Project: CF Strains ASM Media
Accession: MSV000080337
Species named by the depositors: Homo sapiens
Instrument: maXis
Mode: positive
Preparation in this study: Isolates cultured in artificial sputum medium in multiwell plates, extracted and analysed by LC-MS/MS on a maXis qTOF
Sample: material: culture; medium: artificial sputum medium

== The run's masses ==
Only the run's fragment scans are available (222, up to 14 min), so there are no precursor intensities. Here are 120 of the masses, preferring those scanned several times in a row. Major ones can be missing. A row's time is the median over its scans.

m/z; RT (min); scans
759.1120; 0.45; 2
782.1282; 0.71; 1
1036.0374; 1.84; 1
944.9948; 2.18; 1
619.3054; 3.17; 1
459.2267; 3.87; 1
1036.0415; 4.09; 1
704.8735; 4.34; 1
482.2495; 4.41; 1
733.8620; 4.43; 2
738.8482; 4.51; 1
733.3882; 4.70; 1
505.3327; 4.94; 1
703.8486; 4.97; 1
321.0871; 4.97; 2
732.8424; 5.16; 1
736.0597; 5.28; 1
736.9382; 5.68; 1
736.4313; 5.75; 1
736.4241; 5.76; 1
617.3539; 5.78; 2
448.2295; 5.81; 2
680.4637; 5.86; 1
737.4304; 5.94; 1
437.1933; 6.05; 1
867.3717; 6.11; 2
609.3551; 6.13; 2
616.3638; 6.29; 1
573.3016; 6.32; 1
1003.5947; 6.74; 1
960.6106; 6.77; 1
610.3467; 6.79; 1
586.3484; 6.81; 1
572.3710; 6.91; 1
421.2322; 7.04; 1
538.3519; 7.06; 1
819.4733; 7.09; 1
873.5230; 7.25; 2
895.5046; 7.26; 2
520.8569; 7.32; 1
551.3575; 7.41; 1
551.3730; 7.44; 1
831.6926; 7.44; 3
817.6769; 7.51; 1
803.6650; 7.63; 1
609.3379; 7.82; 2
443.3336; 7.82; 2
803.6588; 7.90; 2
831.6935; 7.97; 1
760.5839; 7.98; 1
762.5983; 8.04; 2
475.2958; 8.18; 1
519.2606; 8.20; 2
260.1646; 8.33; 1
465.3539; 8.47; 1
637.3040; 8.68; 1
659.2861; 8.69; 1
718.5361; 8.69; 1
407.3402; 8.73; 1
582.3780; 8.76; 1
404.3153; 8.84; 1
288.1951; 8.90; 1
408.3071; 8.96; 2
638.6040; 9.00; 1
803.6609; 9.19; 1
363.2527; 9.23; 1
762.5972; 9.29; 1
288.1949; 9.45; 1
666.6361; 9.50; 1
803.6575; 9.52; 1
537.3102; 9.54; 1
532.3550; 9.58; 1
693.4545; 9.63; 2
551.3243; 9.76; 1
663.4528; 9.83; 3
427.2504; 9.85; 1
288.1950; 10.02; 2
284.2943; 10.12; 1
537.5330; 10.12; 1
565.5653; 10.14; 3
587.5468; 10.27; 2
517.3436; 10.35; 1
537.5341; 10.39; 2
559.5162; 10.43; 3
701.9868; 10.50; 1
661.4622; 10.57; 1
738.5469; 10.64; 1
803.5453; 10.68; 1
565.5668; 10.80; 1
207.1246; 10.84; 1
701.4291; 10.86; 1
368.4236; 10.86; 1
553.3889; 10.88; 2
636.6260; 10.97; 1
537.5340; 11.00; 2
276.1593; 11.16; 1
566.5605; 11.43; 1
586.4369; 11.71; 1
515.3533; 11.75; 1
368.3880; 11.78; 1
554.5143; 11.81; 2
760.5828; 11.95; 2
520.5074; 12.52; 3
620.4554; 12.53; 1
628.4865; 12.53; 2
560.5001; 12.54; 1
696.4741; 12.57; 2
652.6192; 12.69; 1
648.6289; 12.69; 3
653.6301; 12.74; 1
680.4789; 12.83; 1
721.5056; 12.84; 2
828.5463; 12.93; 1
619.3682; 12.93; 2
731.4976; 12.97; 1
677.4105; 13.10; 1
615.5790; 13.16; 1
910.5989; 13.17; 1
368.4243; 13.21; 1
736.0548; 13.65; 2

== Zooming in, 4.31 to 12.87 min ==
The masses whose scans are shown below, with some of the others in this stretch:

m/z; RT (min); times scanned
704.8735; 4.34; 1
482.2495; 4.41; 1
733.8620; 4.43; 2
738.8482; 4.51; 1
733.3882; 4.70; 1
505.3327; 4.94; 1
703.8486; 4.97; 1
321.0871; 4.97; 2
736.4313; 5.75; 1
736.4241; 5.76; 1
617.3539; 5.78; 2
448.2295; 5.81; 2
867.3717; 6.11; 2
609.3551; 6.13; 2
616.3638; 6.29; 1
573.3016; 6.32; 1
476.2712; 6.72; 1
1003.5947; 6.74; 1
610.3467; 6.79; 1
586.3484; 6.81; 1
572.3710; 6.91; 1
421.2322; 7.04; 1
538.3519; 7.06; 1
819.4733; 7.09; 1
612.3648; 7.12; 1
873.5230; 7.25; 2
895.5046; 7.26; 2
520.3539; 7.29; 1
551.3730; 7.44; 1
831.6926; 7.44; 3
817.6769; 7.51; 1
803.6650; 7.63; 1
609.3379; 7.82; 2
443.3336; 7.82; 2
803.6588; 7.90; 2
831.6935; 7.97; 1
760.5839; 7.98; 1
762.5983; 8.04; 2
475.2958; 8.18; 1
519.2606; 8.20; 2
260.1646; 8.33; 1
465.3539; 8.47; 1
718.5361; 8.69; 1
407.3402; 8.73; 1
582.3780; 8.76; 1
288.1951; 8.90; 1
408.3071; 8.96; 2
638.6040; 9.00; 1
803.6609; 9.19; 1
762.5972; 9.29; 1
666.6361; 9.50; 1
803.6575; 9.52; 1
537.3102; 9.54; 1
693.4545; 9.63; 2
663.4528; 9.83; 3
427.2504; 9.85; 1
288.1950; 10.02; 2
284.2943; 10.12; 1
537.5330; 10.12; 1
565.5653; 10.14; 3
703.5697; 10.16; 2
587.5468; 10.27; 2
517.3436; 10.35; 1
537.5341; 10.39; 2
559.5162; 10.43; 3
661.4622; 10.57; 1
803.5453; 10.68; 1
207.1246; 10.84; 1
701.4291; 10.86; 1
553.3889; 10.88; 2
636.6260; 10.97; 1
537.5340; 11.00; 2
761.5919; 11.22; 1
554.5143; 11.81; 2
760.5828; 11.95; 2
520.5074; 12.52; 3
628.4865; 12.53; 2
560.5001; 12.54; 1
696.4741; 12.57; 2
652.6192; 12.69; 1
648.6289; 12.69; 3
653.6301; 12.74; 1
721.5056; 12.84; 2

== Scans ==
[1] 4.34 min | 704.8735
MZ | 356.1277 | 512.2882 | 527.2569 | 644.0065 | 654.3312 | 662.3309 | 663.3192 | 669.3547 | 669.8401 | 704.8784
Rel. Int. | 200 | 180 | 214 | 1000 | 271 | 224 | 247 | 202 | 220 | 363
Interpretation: Neutral losses: H2O + NH3 to 669.8401.

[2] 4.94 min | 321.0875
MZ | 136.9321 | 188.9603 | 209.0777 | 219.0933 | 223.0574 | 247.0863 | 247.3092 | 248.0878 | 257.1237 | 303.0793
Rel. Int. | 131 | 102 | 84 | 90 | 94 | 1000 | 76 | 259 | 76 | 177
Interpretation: C18H13N2O4+; most likely C18H12N2O4 as [M+H]+. No structure assigned. Estimated probability 0.80.
Annotated peaks: 219.0933 C15H11N2+ | 247.0863 C16H11N2O+ (loss of C2H2O3)

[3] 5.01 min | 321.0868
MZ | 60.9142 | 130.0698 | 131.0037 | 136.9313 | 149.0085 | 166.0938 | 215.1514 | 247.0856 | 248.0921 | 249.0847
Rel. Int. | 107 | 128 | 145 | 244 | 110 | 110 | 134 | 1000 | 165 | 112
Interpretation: C18H13N2O4+; most likely C18H12N2O4 as [M+H]+. No structure assigned.

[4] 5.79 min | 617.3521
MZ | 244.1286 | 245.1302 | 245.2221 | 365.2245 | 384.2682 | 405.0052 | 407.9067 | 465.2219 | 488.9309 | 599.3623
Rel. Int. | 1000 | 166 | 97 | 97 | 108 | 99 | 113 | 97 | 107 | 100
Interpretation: No annotation.

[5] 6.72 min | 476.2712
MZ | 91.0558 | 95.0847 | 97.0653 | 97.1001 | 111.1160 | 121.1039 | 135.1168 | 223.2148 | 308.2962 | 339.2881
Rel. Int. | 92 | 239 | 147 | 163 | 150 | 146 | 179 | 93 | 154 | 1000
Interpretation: A weak lead: LPE 16:0, C21H44NO7P, [M+Na]+. This scan alone may not settle the call. Estimated probability 0.63.
Annotated peaks: 95.0847 C7H11+ | 97.0653 C6H9O+ | 97.1001 C7H13+ | 111.1160 C8H15+ | 135.1168 C10H15+ | 308.2962 C20H38NO+ | 339.2881 C19H40NaO3+

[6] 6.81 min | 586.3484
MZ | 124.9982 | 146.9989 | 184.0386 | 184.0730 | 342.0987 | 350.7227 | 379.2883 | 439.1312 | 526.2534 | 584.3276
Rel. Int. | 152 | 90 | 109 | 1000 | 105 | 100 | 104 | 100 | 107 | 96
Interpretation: Likely the lipid PC 22:4 (C30H52NO8P, [M+H]+). Estimated probability 0.75.
Annotated peaks: 184.0386 C11H6NO2+ | 184.0730 C5H15NO4P+

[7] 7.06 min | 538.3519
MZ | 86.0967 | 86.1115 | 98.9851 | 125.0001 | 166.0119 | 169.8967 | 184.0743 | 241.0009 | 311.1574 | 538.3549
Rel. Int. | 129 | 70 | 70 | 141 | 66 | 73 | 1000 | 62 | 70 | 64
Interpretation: C26H53NO8P+; most likely C26H52NO8P as [M+H]+. No structure assigned. Estimated probability 0.84.
Annotated peaks: 86.0967 C5H12N+ | 98.9851 H4O4P+ | 125.0001 C2H6O4P+ | 538.3549 precursor

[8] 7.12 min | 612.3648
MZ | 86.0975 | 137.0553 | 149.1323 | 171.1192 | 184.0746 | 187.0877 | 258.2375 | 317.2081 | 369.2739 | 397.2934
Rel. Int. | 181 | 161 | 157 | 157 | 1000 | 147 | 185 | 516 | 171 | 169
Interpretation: A weak lead: PC 24:5, C32H54NO8P, [M+H]+.

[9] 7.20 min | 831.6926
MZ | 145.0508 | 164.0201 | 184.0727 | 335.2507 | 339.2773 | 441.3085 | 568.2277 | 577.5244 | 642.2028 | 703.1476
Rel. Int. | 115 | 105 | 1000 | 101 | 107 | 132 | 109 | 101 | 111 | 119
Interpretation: A weak lead: SM 42:0;O4, C47H97N2O8P, [M+H-H2O]+. Estimated probability 0.58.
Annotated peaks: 145.0508 C6H9O4+ | 184.0727 C5H15NO4P+

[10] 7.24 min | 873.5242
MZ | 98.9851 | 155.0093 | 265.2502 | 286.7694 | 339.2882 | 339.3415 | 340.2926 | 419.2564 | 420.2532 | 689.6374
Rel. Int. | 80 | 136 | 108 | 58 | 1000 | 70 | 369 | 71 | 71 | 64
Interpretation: Ion formula probably C42H83O14P2+. This ion alone may not settle the call. Estimated probability 0.62.
Annotated peaks: 98.9851 H4O4P+ | 155.0093 C3H8O5P+ | 339.2882 C21H39O3+

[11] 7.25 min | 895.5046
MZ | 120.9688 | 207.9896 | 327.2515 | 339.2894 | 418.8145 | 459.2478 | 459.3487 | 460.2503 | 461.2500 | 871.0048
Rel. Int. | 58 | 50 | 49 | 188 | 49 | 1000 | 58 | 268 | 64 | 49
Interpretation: A weak lead: LPA 18:1, C21H41O7P, [2M+Na]+. This ion alone may not settle the call. Estimated probability 0.53.
Annotated peaks: 120.9688 C2H2O4P+

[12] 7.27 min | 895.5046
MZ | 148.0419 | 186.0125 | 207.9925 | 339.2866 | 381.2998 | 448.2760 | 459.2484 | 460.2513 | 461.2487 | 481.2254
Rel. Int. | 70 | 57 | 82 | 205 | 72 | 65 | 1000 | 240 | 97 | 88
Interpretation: Ion formula probably C42H82NaO14P2+. This ion alone may not settle the call. Estimated probability 0.54.

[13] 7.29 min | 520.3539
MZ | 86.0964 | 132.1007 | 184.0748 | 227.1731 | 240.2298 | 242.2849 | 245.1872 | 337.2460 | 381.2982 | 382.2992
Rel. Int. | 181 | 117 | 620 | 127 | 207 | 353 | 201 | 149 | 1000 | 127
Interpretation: Low-mass fragments fit 86.0964 C5H12N+.

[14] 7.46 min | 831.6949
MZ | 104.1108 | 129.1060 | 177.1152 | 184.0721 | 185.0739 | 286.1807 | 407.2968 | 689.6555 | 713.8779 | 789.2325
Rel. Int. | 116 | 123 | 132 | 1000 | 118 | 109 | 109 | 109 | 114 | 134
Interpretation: Ion formula probably C47H96N2O7P+. Estimated probability 0.75.
Annotated peaks: 184.0721 C5H15NO4P+ | 286.1807 C18H24NO2+ | 407.2968 C28H39O2+

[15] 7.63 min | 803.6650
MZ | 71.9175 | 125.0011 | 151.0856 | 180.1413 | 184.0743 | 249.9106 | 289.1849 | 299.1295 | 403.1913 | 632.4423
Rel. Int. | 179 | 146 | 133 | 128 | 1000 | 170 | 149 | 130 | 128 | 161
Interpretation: Ion formula probably C45H92N2O7P+.
Annotated peaks: 125.0011 C2H6O4P+ | 151.0856 C8H11N2O+

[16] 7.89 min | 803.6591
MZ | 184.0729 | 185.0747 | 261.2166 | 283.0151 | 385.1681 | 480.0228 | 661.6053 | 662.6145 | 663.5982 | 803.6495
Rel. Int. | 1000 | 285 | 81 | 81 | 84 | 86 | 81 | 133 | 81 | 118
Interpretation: Ion formula probably C45H92N2O7P+. This scan alone may not settle the call. Estimated probability 0.72.
Annotated peaks: 184.0729 C5H15NO4P+ | 261.2166 C13H29N2O3+ | 663.5982 C41H79N2O4+

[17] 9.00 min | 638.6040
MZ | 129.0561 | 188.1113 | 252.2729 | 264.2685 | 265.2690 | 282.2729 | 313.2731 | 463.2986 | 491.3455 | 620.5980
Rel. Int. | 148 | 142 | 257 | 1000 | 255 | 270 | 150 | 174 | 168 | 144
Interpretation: A weak lead: Cer 40:1;O3, C40H79NO4, [M+H]+. Some main peaks are unassigned, so the spectrum may be mixed.

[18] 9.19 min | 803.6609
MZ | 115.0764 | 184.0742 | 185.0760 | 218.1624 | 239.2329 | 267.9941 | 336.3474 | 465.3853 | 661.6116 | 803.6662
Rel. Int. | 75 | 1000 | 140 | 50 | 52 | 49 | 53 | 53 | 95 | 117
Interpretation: Ion formula probably C45H92N2O7P+. Estimated probability 0.75.
Annotated peaks: 115.0764 C6H11O2+ | 465.3853 C24H54N2O4P+ | 803.6662 precursor

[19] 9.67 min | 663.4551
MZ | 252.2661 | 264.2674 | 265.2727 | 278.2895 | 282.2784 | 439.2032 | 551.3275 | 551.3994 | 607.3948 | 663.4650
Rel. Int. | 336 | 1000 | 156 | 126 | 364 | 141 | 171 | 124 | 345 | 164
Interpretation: Composition C42H64O4P+; not identified further. This scan alone may not settle the call. Some main peaks are unassigned, so the spectrum may be mixed.

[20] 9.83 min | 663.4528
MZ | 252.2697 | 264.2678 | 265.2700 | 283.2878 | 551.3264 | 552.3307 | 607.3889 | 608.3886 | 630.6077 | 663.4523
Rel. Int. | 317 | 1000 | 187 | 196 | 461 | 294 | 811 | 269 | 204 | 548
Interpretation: Composition C42H64O4P+; not identified further. This scan alone may not settle the call. Some main peaks are unassigned, so the spectrum may be mixed.

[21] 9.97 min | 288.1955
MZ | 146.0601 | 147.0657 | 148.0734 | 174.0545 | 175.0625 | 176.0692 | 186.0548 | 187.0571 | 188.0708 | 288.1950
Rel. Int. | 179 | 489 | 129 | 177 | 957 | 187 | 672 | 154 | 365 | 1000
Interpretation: Composition C18H26NO2+; not identified further. This scan alone may not settle the call. Estimated probability 0.96.
Annotated peaks: 146.0601 C9H8NO+ | 174.0545 C10H8NO2+ | 176.0692 C10H10NO2+ | 188.0708 C11H10NO2+ | 288.1950 precursor

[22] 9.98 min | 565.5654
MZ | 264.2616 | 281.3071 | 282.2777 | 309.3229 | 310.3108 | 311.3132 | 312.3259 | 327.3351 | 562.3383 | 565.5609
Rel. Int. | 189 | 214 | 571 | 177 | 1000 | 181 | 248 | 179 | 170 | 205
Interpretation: Ion formula probably C36H73N2O2+. This scan alone may not settle the call.

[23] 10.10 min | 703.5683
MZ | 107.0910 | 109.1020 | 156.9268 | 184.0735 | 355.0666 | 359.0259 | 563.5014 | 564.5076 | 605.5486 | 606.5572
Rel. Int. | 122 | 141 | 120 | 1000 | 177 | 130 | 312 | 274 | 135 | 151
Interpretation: Low-mass fragments fit 109.1020 C8H13+.

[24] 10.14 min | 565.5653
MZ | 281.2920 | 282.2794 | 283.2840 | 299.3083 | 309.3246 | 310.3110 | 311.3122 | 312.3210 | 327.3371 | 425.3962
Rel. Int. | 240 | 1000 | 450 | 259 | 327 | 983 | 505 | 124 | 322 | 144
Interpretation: Tentatively N-[2-(hexadecanoylamino)ethyl]octadecanamide, CCCCCCCCCCCCCCCCCC(=O)NCCNC(=O)CCCCCCCCCCCCCCC or a related isomer (C36H72N2O2, [M+H]+). Estimated probability 0.52.
Chance of each structure for C36H72N2O2 [M+H]+: 39% N-[2-(hexadecanoylamino)ethyl]octadecanamide, CCCCCCCCCCCCCCCCCC(=O)NCCNC(=O)CCCCCCCCCCCCCCC | 61% not listed
Annotated peaks: 282.2794 C18H36NO+ | 299.3083 C18H39N2O+ | 309.3246 C20H41N2+ | 310.3110 C20H40NO+ | 327.3371 C20H43N2O+

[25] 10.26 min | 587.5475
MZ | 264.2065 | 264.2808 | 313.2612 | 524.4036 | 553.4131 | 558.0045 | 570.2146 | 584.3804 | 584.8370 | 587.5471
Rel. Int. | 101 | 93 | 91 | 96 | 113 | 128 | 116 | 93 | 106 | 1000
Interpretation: Ion formula probably C36H72N2NaO2+. This ion alone may not settle the call.

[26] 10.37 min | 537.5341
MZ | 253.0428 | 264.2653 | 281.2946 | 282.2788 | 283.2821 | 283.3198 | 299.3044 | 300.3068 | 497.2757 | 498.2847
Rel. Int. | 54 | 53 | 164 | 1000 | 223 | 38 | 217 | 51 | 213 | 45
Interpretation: C34H69N2O2+; most likely C34H68N2O2 as [M+H]+. No structure assigned. This scan alone may not settle the call. Estimated probability 0.70.
Chance of each structure for C34H68N2O2 [M+H]+: 24% N-[2-(hexadecanoylamino)ethyl]hexadecanamide, CCCCCCCCCCCCCCCC(=O)NCCNC(=O)CCCCCCCCCCCCCCC | 76% not listed
Annotated peaks: 281.2946 C18H37N2+ | 282.2788 C18H36NO+ | 299.3044 C18H39N2O+

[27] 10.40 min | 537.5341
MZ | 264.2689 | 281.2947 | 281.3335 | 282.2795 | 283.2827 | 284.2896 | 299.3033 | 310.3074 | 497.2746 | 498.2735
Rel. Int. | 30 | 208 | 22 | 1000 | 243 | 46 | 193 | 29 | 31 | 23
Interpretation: Tentatively N-[2-(hexadecanoylamino)ethyl]hexadecanamide, CCCCCCCCCCCCCCCC(=O)NCCNC(=O)CCCCCCCCCCCCCCC or a related isomer (C34H68N2O2, [M+H]+). Estimated probability 0.65.
Annotated peaks: 281.2947 C18H37N2+ | 282.2795 C18H36NO+ | 299.3033 C18H39N2O+

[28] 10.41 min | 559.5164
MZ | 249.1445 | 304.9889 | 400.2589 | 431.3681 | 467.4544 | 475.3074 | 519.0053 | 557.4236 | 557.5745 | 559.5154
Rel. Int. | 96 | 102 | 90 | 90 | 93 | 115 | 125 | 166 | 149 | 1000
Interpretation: Elutes with scan 27, and the two masses fit one molecule, C34H68N2O2, as [M+H]+ there and [M+Na]+ here. The ion is then C34H68N2NaO2+.

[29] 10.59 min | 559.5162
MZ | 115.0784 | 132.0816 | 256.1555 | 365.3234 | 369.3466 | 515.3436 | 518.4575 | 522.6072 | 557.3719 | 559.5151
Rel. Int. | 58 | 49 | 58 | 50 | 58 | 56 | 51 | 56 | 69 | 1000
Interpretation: Elutes with scan 27, and the two masses fit one molecule, C34H68N2O2, as [M+H]+ there and [M+Na]+ here. The ion is then C34H68N2NaO2+.

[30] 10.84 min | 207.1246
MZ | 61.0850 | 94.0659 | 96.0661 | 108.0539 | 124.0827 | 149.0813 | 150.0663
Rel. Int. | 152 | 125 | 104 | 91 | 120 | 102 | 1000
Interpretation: Tentative formulas, best first: C10H15N4O+ 0.27. Low-mass fragments fit 94.0659 C6H8N+.

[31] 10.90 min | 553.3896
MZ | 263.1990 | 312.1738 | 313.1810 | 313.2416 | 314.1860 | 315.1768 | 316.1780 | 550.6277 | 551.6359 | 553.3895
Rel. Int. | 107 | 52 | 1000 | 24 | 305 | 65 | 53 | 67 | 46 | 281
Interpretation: Ion formula probably C30H58NaO5S+. Estimated probability 0.71.
Chance of each structure for C30H58O5S [M+Na]+: 37% Didodecyl 3,3'-sulphinylbispropionate, CCCCCCCCCCCCOC(=O)CC[S+]([O-])CCC(=O)OCCCCCCCCCCCC | 63% not listed

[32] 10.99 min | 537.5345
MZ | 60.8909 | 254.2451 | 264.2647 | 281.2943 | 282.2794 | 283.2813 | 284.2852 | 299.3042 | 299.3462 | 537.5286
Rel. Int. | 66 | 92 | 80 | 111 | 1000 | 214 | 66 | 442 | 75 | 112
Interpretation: Ion formula probably C34H69N2O2+. Estimated probability 0.58.
Chance of each structure for C34H68N2O2 [M+H]+: 20% N-[2-(hexadecanoylamino)ethyl]hexadecanamide, CCCCCCCCCCCCCCCC(=O)NCCNC(=O)CCCCCCCCCCCCCCC | 3% 2-hexyl-N-[2-(2-hexyldecanoylamino)ethyl]decanamide, CCCCCCCCC(CCCCCC)C(=O)NCCNC(=O)C(CCCCCC)CCCCCCCC | 77% not listed
Annotated peaks: 281.2943 C18H37N2+ | 282.2794 C18H36NO+ | 299.3042 C18H39N2O+

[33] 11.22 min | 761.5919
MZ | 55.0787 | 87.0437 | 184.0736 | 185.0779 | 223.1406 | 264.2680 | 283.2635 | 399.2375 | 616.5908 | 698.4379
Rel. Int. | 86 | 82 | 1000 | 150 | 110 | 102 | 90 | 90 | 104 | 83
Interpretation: A weak lead: PC 34:1, C42H82NO8P, [M+H]+. The selected precursor is its M+1 isotope peak. Estimated probability 0.66.

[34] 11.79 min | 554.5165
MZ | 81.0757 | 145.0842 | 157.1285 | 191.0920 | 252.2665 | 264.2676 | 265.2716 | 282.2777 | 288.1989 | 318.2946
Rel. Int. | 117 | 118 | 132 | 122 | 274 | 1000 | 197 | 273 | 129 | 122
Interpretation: Likely the lipid Cer 34:1;O3 (C34H67NO4, [M+H]+). Estimated probability 0.75.
Annotated peaks: 252.2665 C17H34N+ | 264.2676 C18H34N+ | 282.2777 C18H36NO+

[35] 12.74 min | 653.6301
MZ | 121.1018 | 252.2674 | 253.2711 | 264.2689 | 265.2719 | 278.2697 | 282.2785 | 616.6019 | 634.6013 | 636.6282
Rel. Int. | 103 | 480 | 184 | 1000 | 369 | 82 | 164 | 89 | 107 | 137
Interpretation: A weak lead: Cer 41:1;O3, C41H81NO4, [M+H]+. The selected precursor is its M+1 isotope peak. Estimated probability 0.55.

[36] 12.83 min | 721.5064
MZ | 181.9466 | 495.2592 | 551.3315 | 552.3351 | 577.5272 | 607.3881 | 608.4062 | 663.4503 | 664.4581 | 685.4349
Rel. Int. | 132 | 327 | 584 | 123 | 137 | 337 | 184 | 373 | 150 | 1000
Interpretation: Ion formula probably C44H70N2O4P+. This ion alone may not settle the call.

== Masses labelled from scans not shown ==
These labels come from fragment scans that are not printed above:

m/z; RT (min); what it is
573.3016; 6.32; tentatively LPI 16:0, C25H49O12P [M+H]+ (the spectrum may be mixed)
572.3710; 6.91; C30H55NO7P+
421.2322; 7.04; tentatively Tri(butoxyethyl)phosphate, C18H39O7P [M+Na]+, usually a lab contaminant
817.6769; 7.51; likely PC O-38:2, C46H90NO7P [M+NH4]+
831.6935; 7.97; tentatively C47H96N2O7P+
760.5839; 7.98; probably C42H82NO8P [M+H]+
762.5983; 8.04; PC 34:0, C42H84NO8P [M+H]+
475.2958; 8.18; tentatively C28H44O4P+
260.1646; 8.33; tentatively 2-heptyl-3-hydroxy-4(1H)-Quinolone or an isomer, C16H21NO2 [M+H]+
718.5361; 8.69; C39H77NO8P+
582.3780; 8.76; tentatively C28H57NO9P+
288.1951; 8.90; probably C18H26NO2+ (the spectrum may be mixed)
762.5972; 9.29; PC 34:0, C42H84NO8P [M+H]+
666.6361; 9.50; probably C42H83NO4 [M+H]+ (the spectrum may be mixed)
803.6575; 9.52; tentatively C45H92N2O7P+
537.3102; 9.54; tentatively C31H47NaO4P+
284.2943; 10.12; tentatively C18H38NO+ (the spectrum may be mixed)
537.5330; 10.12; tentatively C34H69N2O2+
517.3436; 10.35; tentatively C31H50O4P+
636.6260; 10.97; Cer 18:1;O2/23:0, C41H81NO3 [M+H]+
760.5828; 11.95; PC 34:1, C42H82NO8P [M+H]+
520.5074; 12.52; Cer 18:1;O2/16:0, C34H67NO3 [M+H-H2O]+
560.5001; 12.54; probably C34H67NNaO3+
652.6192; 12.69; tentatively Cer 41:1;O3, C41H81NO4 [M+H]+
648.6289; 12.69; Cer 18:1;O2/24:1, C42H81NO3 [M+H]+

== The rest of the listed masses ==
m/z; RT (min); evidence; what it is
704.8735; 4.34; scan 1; unassigned
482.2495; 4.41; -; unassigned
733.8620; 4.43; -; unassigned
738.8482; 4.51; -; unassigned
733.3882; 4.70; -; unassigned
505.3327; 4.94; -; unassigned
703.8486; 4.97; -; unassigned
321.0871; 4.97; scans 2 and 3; probably C18H12N2O4 [M+H]+
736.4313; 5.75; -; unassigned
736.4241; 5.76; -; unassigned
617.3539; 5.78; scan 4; unassigned
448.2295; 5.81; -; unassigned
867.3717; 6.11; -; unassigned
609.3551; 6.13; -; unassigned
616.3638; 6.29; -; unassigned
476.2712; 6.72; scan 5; tentatively LPE 16:0, C21H44NO7P [M+Na]+
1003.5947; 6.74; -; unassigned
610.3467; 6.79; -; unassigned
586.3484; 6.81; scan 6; likely PC 22:4, C30H52NO8P [M+H]+
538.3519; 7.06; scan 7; probably C26H52NO8P [M+H]+
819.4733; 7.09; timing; probably [2M+Na]+ of the molecule that gives 421.2322 (tentatively Tri(butoxyethyl)phosphate), usually a lab contaminant
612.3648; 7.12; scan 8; tentatively PC 24:5, C32H54NO8P [M+H]+
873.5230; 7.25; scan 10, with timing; probably [2M+H]+ of the molecule that gives 895.5046 (tentatively LPA 18:1)
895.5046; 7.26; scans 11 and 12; tentatively LPA 18:1, C21H41O7P [2M+Na]+
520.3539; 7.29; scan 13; unassigned
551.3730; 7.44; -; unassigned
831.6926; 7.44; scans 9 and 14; tentatively SM 42:0;O4, C47H97N2O8P [M+H-H2O]+
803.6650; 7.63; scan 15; tentatively C45H92N2O7P+
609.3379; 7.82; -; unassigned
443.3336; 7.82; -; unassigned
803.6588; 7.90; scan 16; tentatively C45H92N2O7P+
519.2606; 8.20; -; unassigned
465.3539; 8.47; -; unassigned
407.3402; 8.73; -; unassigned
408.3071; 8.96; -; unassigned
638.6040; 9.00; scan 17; tentatively Cer 40:1;O3, C40H79NO4 [M+H]+ (the spectrum may be mixed)
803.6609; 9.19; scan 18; tentatively C45H92N2O7P+
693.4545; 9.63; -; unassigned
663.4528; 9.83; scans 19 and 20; probably C42H64O4P+ (the spectrum may be mixed)
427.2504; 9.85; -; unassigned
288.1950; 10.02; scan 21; probably C18H26NO2+
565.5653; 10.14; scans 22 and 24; tentatively N-[2-(hexadecanoylamino)ethyl]octadecanamide or an isomer, C36H72N2O2 [M+H]+, usually a lab contaminant
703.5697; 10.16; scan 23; unassigned
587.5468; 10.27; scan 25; tentatively C36H72N2NaO2+
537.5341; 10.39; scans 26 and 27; tentatively N-[2-(hexadecanoylamino)ethyl]hexadecanamide or an isomer, C34H68N2O2 [M+H]+, usually a lab contaminant
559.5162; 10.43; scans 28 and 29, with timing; probably [M+Na]+ of the molecule that gives 537.5341 (tentatively N-[2-(hexadecanoylamino)ethyl]hexadecanamide or an isomer), usually a lab contaminant
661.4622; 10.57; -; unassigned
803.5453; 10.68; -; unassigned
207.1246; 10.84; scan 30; unassigned
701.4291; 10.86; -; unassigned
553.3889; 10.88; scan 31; tentatively C30H58NaO5S+
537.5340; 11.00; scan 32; tentatively C34H69N2O2+
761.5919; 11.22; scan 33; perhaps an isotope peak of C42H83NO8P+
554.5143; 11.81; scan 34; likely Cer 34:1;O3, C34H67NO4 [M+H]+
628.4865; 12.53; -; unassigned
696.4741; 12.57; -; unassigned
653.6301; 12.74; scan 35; perhaps an isotope peak of C41H82NO4+
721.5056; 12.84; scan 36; tentatively C44H70N2O4P+

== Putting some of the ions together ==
- At 7.04 min, 2 masses probably come from one molecule, tentatively Tri(butoxyethyl)phosphate (C18H39O7P), usually a lab contaminant: 421.2322 [M+Na]+ and 819.4733 [2M+Na]+.
- At 7.26 min, 2 masses probably come from one molecule, tentatively LPA 18:1 (C21H41O7P): 895.5046 [2M+Na]+ and 873.5230 [2M+H]+.
- At 10.39 min, 2 masses probably come from one molecule, tentatively N-[2-(hexadecanoylamino)ethyl]hexadecanamide or an isomer (C34H68N2O2), usually a lab contaminant: 537.5341 [M+H]+ and 559.5162 [M+Na]+.